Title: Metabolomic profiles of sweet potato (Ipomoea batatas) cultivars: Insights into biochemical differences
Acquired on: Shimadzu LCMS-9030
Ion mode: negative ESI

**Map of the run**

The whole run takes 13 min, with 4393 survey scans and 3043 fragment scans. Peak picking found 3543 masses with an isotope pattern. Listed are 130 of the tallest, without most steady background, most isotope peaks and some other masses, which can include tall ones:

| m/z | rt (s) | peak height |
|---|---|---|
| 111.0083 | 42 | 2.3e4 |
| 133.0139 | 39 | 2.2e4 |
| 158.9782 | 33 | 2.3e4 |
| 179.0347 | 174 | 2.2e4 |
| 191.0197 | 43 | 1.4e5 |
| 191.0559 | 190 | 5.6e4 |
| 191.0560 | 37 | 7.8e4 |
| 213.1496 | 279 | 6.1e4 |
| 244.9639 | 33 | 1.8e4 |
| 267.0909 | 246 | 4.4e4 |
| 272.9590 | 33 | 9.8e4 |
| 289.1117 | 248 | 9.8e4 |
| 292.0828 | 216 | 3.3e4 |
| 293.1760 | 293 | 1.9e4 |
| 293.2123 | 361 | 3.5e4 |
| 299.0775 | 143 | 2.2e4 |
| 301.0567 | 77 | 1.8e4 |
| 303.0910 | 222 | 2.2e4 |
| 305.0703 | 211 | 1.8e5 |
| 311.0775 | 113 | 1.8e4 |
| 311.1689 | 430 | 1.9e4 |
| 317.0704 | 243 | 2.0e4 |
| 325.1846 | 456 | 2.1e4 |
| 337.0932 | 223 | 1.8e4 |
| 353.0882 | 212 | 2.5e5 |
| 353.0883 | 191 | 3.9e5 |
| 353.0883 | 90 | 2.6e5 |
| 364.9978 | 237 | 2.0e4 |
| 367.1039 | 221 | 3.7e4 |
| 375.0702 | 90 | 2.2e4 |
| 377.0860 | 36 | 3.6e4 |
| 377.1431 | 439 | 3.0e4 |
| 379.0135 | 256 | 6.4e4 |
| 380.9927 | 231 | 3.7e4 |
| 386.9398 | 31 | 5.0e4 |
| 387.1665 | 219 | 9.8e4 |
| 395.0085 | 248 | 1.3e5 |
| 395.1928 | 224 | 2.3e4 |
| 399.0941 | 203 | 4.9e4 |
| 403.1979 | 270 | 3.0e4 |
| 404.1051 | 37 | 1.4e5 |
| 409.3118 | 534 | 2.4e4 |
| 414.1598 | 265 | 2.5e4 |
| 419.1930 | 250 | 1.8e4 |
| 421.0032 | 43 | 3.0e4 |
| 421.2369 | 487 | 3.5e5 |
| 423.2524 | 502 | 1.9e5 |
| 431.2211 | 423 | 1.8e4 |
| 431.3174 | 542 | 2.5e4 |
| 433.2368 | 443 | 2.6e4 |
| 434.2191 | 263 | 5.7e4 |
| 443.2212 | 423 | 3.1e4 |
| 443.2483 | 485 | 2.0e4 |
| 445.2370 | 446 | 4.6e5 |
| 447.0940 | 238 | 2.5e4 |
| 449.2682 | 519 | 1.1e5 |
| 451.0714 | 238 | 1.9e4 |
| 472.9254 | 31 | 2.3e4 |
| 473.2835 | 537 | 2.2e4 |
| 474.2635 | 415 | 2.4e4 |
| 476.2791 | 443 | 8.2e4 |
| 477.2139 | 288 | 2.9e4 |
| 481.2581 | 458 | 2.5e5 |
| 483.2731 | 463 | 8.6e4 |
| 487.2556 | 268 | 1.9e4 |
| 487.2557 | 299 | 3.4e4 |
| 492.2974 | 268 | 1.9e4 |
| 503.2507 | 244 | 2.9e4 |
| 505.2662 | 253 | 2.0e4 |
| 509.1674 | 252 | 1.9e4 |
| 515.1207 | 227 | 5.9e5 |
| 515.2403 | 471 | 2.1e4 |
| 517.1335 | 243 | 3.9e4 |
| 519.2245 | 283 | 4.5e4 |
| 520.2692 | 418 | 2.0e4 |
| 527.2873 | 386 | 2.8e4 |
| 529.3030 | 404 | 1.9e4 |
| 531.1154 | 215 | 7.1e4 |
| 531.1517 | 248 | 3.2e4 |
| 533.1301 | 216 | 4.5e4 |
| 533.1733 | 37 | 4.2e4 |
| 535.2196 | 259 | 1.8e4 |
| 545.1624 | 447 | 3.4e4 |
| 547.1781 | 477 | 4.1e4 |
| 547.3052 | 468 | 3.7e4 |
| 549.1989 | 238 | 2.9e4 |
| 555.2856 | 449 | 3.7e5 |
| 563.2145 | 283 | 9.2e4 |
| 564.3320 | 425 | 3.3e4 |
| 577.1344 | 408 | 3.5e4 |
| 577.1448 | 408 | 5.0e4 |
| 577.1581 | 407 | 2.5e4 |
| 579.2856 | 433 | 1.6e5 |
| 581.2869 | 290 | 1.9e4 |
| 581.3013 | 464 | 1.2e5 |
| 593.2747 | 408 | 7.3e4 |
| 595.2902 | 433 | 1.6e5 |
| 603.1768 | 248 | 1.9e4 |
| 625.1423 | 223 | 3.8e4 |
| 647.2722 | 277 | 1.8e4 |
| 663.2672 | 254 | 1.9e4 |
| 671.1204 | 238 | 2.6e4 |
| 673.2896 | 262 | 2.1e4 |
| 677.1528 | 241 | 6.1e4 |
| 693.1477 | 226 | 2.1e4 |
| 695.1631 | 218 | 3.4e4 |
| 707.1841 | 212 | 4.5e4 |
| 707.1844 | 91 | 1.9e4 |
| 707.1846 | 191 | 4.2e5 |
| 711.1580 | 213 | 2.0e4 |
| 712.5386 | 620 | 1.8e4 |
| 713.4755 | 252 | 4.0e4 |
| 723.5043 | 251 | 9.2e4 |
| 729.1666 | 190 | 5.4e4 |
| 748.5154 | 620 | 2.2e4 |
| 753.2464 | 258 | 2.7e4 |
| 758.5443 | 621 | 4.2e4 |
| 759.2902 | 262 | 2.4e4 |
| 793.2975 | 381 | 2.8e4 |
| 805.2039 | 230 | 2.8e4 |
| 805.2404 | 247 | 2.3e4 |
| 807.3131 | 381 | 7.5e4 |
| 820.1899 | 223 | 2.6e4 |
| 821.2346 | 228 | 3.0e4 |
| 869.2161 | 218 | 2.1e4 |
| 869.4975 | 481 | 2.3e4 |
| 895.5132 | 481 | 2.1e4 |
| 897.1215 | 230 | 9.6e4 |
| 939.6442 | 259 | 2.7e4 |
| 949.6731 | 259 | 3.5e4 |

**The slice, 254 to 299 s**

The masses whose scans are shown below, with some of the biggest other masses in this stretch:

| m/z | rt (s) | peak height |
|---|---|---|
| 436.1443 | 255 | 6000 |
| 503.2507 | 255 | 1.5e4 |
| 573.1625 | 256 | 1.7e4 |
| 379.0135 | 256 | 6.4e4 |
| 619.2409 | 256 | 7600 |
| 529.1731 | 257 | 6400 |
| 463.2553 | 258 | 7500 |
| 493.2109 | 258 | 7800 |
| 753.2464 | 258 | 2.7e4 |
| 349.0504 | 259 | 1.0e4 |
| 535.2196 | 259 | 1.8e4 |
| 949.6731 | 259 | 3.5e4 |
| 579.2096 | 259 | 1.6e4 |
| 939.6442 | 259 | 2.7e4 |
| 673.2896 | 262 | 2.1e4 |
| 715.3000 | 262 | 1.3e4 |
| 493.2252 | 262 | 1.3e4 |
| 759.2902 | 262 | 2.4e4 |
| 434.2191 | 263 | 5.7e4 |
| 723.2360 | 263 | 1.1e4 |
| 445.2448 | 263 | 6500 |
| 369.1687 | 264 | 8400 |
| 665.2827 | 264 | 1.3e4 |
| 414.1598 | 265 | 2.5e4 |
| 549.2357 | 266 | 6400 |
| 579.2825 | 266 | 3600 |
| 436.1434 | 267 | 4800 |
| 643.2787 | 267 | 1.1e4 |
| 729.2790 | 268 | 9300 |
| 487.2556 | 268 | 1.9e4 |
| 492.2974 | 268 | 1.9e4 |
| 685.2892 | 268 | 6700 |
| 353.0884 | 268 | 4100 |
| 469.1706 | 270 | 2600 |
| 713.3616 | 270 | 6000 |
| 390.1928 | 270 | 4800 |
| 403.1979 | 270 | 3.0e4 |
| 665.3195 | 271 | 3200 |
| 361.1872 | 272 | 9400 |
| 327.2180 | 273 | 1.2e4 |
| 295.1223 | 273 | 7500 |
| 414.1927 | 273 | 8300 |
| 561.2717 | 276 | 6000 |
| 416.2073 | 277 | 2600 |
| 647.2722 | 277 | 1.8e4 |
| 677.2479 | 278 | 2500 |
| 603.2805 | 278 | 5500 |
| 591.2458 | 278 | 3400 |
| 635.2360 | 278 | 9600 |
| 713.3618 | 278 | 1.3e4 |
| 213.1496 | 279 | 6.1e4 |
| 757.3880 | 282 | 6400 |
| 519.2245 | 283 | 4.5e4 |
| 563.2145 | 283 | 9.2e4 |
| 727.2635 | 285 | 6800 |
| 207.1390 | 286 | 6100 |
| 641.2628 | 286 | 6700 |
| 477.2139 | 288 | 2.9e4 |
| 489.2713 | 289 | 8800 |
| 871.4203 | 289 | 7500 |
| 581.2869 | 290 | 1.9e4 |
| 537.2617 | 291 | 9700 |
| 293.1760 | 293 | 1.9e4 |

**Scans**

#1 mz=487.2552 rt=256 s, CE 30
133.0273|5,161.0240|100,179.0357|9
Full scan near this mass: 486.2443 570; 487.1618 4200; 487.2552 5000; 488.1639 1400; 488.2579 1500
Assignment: Best ion formula, uncertain: C24H39O10-. (p = 0.60).
Annotated peaks:
179.0357 C9H7O4-
161.0240 C9H5O3-

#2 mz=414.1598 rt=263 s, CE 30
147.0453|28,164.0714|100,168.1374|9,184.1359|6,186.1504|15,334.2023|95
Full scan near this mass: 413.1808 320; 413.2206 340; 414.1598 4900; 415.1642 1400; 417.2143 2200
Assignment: Ion C19H28NO7S-, likely [M-H]- of C19H29NO7S; structure open. (p = 0.89). Likely class: Carboxylic acids and derivatives.
Annotated peaks:
334.2023 C19H28NO4- loss of SO3
186.1504 C10H20NO2-
164.0714 C9H10NO2-
147.0453 C9H7O2-
Possible structures for C19H29NO7S [M-H]- (probability):
O=C(CCCCCCCCCOS(=O)(=O)O)NC(Cc1ccccc1)C(=O)O (in silico): 14%
not listed: 86%

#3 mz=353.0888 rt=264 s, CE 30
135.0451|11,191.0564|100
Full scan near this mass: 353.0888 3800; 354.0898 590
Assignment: [M-H]- of C16H18O9, probably Chlorogenic Acid, O=C(C=Cc1ccc(O)c(O)c1)OC1CC(O)(C(=O)O)CC(O)C1O. (p = 0.78).
Annotated peaks:
191.0564 C7H11O6- quinate
135.0451 C8H7O2-
Possible structures for C16H18O9 [M-H]- (probability):
Chlorogenic Acid, O=C(C=Cc1ccc(O)c(O)c1)OC1CC(O)(C(=O)O)CC(O)C1O: 78%
Cryptochlorogenic acid, O=C(C=Cc1ccc(O)c(O)c1)OC1C(O)CC(O)(C(=O)O)CC1O: 7%
1-Caffeoylquinic acid, O=C(C=Cc1ccc(O)c(O)c1)OC1(C(=O)O)CC(O)C(O)C(O)C1: 4%
not listed: 11%

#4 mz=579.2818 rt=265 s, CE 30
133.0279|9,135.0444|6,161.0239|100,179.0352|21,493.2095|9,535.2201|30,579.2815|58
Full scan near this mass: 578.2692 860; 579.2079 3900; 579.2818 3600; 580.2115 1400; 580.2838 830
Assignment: [M-H]- of C30H44O11; a weak lead is CC(C)C1(O)CCC2(C)C(OC3OC(COC(=O)C=Cc4ccc(O)c(O)c4)C(O)C(O)C3O)CCC(C)(O)C2C1 or something close to it. (p = 0.51) Likely class: Prenol lipids. The spectrum may be mixed.
Annotated peaks:
579.2815 precursor
535.2201 C27H35O11- loss of C3H8
493.2095 C25H33O10- loss of C5H10O
179.0352 C9H7O4-
161.0239 C9H5O3-
135.0444 C8H7O2-
Possible structures for C30H44O11 [M-H]- (probability):
CC(C)C1(O)CCC2(C)C(OC3OC(COC(=O)C=Cc4ccc(O)c(O)c4)C(O)C(O)C3O)CCC(C)(O)C2C1: 32%
CC(C)C1CCC2(C)C(O)CCC(C)(O)C2C1OC1OC(COC(=O)C=Cc2ccc(O)c(O)c2)C(O)C(O)C1O (in silico): 4%
not listed: 64%

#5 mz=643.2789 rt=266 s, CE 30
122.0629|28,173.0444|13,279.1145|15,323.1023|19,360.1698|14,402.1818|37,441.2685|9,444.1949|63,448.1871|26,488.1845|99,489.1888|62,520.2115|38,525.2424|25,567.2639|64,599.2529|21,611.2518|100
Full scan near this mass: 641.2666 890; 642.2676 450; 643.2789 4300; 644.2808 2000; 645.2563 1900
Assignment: Ion C35H39N4O8-, likely [M-H]- of C35H40N4O8; structure open. (p = 0.76). Likely class: Tetrapyrroles and derivatives.
Annotated peaks:
611.2518 C34H35N4O7- loss of CH4O
599.2529 C33H35N4O7- loss of C2H4O
520.2115 C33H30NO5-
489.1888 C27H27N3O6-•
488.1845 C32H26NO4-
448.1871 C25H26N3O5-
402.1818 C24H24N3O3-
360.1698 C22H22N3O2-
323.1023 C18H15N2O4-
279.1145 C17H15N2O2-

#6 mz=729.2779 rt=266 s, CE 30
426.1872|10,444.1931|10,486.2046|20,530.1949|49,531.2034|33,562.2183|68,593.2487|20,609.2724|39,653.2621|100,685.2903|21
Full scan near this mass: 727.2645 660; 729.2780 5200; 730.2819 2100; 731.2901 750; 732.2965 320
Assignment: Ion C38H41N4O11-, likely [M-H]- of C38H42N4O11; structure open. (p = 0.81).
Annotated peaks:
653.2621 C36H37N4O8- loss of C2H4O3
593.2487 C32H37N2O9-
562.2183 C30H32N3O8-
444.1931 C26H26N3O4-
Possible structures for C38H42N4O11 [M-H]- (probability):
C=CC1=C(C)C(Cc2[nH]c(C3c4[nH]c(Cc5[nH]c(C=O)c(C)c5CCOC(=O)CC(=O)O)c(C)c4C(=O)C3C(=O)OC)c(CCC(=O)O)c2C)NC1=O (in silico): 17%
not listed: 83%

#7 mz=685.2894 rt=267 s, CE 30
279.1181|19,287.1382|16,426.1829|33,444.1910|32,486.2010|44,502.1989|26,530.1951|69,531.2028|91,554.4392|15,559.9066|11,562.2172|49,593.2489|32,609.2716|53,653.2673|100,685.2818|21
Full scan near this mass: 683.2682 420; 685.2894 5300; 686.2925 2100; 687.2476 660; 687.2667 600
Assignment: Ion C37H41N4O9-, likely [M-H]- of C37H42N4O9; structure open. (p = 0.83). Likely class: Tetrapyrroles and derivatives.
Annotated peaks:
685.2818 precursor
609.2716 C35H37N4O6- loss of C2H4O3
593.2489 C32H37N2O9- loss of C5H4N2
562.2172 C30H32N3O8-
531.2028 C31H31O8-
502.1989 C28H28N3O6-
486.2010 C28H28N3O5-
444.1910 C26H26N3O4-
426.1829 C26H24N3O3-
287.1382 C13H21NO6-•
Possible structures for C37H42N4O9 [M-H]- (probability):
C=CC1=C(C)C(Cc2[nH]c(C3c4[nH]c(Cc5[nH]c(C=O)c(C)c5CCOC(C)=O)c(C)c4C(=O)C3C(=O)OC)c(CCC(=O)O)c2C)NC1=O (in silico): 20%
not listed: 80%

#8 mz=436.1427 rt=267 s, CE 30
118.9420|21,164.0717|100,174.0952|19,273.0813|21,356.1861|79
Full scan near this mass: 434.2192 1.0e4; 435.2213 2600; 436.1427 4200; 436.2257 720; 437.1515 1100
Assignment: Ion C19H27NNaO7S-, likely [M+Na-2H]- of C19H29NO7S; structure open. (p = 0.82). Likely class: Carboxylic acids and derivatives. Another ion of the same compound would help confirm this.
Annotated peaks:
273.0813 C13H16NNaO2S-•
174.0952 C8H16NOS-
164.0717 C9H10NO2-

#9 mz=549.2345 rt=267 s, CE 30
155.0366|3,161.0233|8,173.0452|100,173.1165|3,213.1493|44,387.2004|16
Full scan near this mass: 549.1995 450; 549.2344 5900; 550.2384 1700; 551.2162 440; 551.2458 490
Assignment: Ion C28H37O11-, likely [M-H]- of C28H38O11; structure open. (p = 0.72).
Annotated peaks:
387.2004 C19H31O8-
213.1493 C12H21O3-
173.0452 C7H9O5-
161.0233 C9H5O3-

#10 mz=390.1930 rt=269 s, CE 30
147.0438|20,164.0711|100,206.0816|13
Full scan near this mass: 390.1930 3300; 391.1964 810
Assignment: Ion C21H28NO6-, likely [M-H]- of C21H29NO6; structure open. This scan alone may not settle the call. (p = 0.77).
Annotated peaks:
206.0816 C11H12NO3-
164.0711 C9H10NO2-

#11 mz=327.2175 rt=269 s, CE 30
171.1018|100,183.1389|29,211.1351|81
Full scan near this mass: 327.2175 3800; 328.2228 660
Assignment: Best ion formula, uncertain: C18H31O5-. (p = 0.81).
Annotated peaks:
183.1389 C11H19O2-
171.1018 C9H15O3-

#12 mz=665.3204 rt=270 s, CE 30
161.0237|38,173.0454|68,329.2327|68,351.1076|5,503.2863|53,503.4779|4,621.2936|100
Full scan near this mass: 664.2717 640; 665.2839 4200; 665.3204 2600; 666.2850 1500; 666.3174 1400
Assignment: Ion C34H49O13-, likely [M-H]- of C34H50O13; structure open. (p = 0.82) The spectrum may be mixed.
Annotated peaks:
621.2936 C32H45O12- loss of C2H4O
503.2863 C25H43O10-
351.1076 C17H19O8-
329.2327 C18H33O5-
173.0454 C7H9O5-
161.0237 C9H5O3-

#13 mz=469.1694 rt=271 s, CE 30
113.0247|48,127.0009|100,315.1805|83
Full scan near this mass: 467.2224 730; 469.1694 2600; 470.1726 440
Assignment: Best ion formula, uncertain: C17H29N2O13-. This scan alone may not settle the call. (p = 0.72).
Annotated peaks:
315.1805 C16H27O6-
113.0247 C5H5O3-
Possible structures for C17H30N2O13 [M-H]- (probability):
O-(3-O-galactosyl-N-acetyl-galactosaminyl)-serine, CC(=O)NC1C(OCC(N)C(=O)O)OC(CO)C(O)C1OC1OC(CO)C(O)C(O)C1O: 34%
not listed: 66%

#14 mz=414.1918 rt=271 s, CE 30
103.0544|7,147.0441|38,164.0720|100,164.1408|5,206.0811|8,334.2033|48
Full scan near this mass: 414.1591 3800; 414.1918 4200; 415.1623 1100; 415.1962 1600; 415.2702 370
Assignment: Best ion formula, uncertain: C23H28NO6-. (p = 0.89).
Annotated peaks:
206.0811 C11H12NO3-
164.0720 C9H10NO2-
147.0441 C9H7O2-
103.0544 C8H7-

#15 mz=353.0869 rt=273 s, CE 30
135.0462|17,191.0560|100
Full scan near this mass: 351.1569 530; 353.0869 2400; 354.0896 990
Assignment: [M-H]- of C16H18O9: Chlorogenic Acid, O=C(C=Cc1ccc(O)c(O)c1)OC1CC(O)(C(=O)O)CC(O)C1O, or an isomer much like it. (p = 0.94).
Annotated peaks:
191.0560 C7H11O6-
Possible structures for C16H18O9 [M-H]- (probability):
Chlorogenic Acid, O=C(C=Cc1ccc(O)c(O)c1)OC1CC(O)(C(=O)O)CC(O)C1O: 39%
Cryptochlorogenic acid, O=C(C=Cc1ccc(O)c(O)c1)OC1C(O)CC(O)(C(=O)O)CC1O: 7%
1-Caffeoylquinic acid, O=C(C=Cc1ccc(O)c(O)c1)OC1(C(=O)O)CC(O)C(O)C(O)C1: 4%
not listed: 50%

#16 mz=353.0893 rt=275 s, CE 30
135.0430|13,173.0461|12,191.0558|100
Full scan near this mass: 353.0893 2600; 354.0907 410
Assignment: [M-H]- of C16H18O9: Chlorogenic Acid, O=C(C=Cc1ccc(O)c(O)c1)OC1CC(O)(C(=O)O)CC(O)C1O, or an isomer much like it. (p = 0.97). Likely class: Organooxygen compounds.
Annotated peaks:
191.0558 C7H11O6-
173.0461 C7H9O5-
Possible structures for C16H18O9 [M-H]- (probability):
Chlorogenic Acid, O=C(C=Cc1ccc(O)c(O)c1)OC1CC(O)(C(=O)O)CC(O)C1O: 44%
not listed: 56%

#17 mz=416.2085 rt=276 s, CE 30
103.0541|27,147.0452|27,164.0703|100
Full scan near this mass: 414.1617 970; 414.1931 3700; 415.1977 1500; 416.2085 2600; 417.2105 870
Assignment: Composition C23H30NO6-; not identified further. This scan alone may not settle the call.

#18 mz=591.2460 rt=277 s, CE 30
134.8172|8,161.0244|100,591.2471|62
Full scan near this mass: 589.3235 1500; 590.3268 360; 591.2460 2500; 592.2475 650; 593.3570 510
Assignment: Ion C30H39O12-, likely [M-H]- of C30H40O12; structure open. This scan alone may not settle the call. (p = 0.89).
Annotated peaks:
591.2471 precursor
161.0244 C9H5O3-

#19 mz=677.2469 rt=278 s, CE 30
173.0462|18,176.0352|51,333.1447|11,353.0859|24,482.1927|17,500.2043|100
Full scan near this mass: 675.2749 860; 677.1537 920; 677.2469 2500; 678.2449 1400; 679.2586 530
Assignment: Ranked ion formulas (unconfirmed): C34H37N4O11- 0.10. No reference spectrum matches.

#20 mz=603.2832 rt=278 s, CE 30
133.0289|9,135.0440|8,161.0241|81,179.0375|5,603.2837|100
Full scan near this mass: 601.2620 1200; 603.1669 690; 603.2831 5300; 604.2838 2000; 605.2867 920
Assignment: Best ion formula, uncertain: C32H43O11-. (p = 0.68).
Annotated peaks:
603.2837 precursor
161.0241 C9H5O3-
133.0289 C8H5O2-

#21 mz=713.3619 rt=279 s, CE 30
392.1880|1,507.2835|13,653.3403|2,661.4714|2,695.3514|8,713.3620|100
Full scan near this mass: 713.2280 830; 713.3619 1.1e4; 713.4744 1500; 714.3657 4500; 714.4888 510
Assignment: Best ion formula, uncertain: C32H57O17-. This scan alone may not settle the call.

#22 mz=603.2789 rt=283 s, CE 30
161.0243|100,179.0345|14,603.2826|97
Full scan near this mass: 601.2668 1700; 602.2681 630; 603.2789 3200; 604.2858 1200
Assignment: Best ion formula, uncertain: C32H43O11-. (p = 0.68).
Annotated peaks:
603.2826 precursor
179.0345 C9H7O4-
161.0243 C9H5O3-

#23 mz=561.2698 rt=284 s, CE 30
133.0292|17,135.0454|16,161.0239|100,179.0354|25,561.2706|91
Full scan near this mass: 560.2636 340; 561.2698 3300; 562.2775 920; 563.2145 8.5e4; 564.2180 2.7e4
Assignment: Composition C30H41O10-; not identified further. (p = 0.92). Likely class: Prenol lipids.
Annotated peaks:
561.2706 precursor
179.0354 C9H7O4-
161.0239 C9H5O3-
135.0454 C8H7O2-
133.0292 C8H5O2-

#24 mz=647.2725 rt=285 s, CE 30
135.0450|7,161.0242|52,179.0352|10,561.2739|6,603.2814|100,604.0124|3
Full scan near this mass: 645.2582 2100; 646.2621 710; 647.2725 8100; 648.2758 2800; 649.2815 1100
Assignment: Composition C33H43O13-; not identified further. (p = 0.98).
Annotated peaks:
603.2814 C32H43O11- loss of CO2
179.0352 C9H7O4-
161.0242 C9H5O3-
135.0450 C8H7O2-

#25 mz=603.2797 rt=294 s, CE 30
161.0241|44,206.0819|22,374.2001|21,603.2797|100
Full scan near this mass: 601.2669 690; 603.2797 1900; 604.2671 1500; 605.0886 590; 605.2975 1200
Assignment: Best ion formula, uncertain: C32H43O11-. Another ion of the same compound would help confirm this. (p = 0.61).
Annotated peaks:
603.2797 precursor
161.0241 C9H5O3-

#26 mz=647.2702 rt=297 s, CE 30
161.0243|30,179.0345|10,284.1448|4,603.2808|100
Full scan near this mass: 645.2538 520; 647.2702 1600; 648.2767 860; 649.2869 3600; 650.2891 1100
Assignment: Ion C33H43O13-, likely [M-H]- of C33H44O13; structure open. (p = 0.97).
Annotated peaks:
603.2808 C32H43O11- loss of CO2
179.0345 C9H7O4-
161.0243 C9H5O3-

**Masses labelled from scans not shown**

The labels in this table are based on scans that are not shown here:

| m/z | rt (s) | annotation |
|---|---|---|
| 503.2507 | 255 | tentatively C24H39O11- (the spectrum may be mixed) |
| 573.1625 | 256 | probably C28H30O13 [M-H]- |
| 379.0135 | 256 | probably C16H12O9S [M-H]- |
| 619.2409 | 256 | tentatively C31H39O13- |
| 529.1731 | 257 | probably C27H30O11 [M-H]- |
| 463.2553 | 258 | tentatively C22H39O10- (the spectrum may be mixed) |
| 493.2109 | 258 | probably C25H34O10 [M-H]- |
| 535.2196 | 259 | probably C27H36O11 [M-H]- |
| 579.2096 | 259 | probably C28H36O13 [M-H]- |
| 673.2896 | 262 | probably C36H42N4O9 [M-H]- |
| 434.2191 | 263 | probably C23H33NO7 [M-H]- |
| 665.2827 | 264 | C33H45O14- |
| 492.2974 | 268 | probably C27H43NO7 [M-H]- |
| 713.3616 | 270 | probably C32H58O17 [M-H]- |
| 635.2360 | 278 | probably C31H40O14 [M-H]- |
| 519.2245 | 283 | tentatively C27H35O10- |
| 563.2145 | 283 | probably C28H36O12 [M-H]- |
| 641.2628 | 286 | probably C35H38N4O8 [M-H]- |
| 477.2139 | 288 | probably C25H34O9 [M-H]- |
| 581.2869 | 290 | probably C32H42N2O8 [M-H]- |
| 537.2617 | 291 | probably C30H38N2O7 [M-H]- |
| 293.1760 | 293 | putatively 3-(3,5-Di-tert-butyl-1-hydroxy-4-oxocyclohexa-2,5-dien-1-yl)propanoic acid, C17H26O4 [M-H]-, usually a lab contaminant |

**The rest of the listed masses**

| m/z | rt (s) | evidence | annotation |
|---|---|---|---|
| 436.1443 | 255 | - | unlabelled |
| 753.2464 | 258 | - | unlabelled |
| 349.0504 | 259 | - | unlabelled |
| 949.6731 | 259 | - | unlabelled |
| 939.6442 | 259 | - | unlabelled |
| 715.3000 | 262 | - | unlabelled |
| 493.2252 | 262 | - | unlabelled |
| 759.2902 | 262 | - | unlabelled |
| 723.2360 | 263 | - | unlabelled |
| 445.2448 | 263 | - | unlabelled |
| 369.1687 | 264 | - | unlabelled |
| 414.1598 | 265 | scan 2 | probably C19H29NO7S [M-H]- |
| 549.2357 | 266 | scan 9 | probably C28H38O11 [M-H]- |
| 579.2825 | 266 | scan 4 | tentatively CC(C)C1(O)CCC2(C)C(OC3OC(COC(=O)C=Cc4ccc(O)c(O)c4)C(O)C(O)C3O)CCC(C)(O)C2C1 or an isomer, C30H44O11 [M-H]- (the spectrum may be mixed) |
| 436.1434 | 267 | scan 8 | probably C19H29NO7S [M+Na-2H]- |
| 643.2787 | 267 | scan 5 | probably C35H40N4O8 [M-H]- |
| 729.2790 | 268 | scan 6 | probably C38H42N4O11 [M-H]- |
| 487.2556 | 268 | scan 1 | tentatively C24H39O10- |
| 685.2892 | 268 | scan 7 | probably C37H42N4O9 [M-H]- |
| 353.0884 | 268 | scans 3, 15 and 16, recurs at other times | likely Chlorogenic Acid, C16H18O9 [M-H]- (perhaps background, or a peak's tail) |
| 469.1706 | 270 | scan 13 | tentatively C17H29N2O13- |
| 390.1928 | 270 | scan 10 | probably C21H29NO6 [M-H]- |
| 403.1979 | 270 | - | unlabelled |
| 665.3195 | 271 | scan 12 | probably C34H50O13 [M-H]- (the spectrum may be mixed) |
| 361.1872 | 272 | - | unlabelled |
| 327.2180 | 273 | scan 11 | tentatively C18H31O5- |
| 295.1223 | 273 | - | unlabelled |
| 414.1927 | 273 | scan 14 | tentatively C23H28NO6- |
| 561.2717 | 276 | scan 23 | C30H41O10- |
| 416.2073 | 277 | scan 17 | probably C23H30NO6- |
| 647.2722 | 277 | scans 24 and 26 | probably C33H44O13 [M-H]- |
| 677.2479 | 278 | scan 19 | unlabelled |
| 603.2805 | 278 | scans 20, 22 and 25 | tentatively C32H43O11- |
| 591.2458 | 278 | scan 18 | probably C30H40O12 [M-H]- |
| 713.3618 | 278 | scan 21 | tentatively C32H57O17- |
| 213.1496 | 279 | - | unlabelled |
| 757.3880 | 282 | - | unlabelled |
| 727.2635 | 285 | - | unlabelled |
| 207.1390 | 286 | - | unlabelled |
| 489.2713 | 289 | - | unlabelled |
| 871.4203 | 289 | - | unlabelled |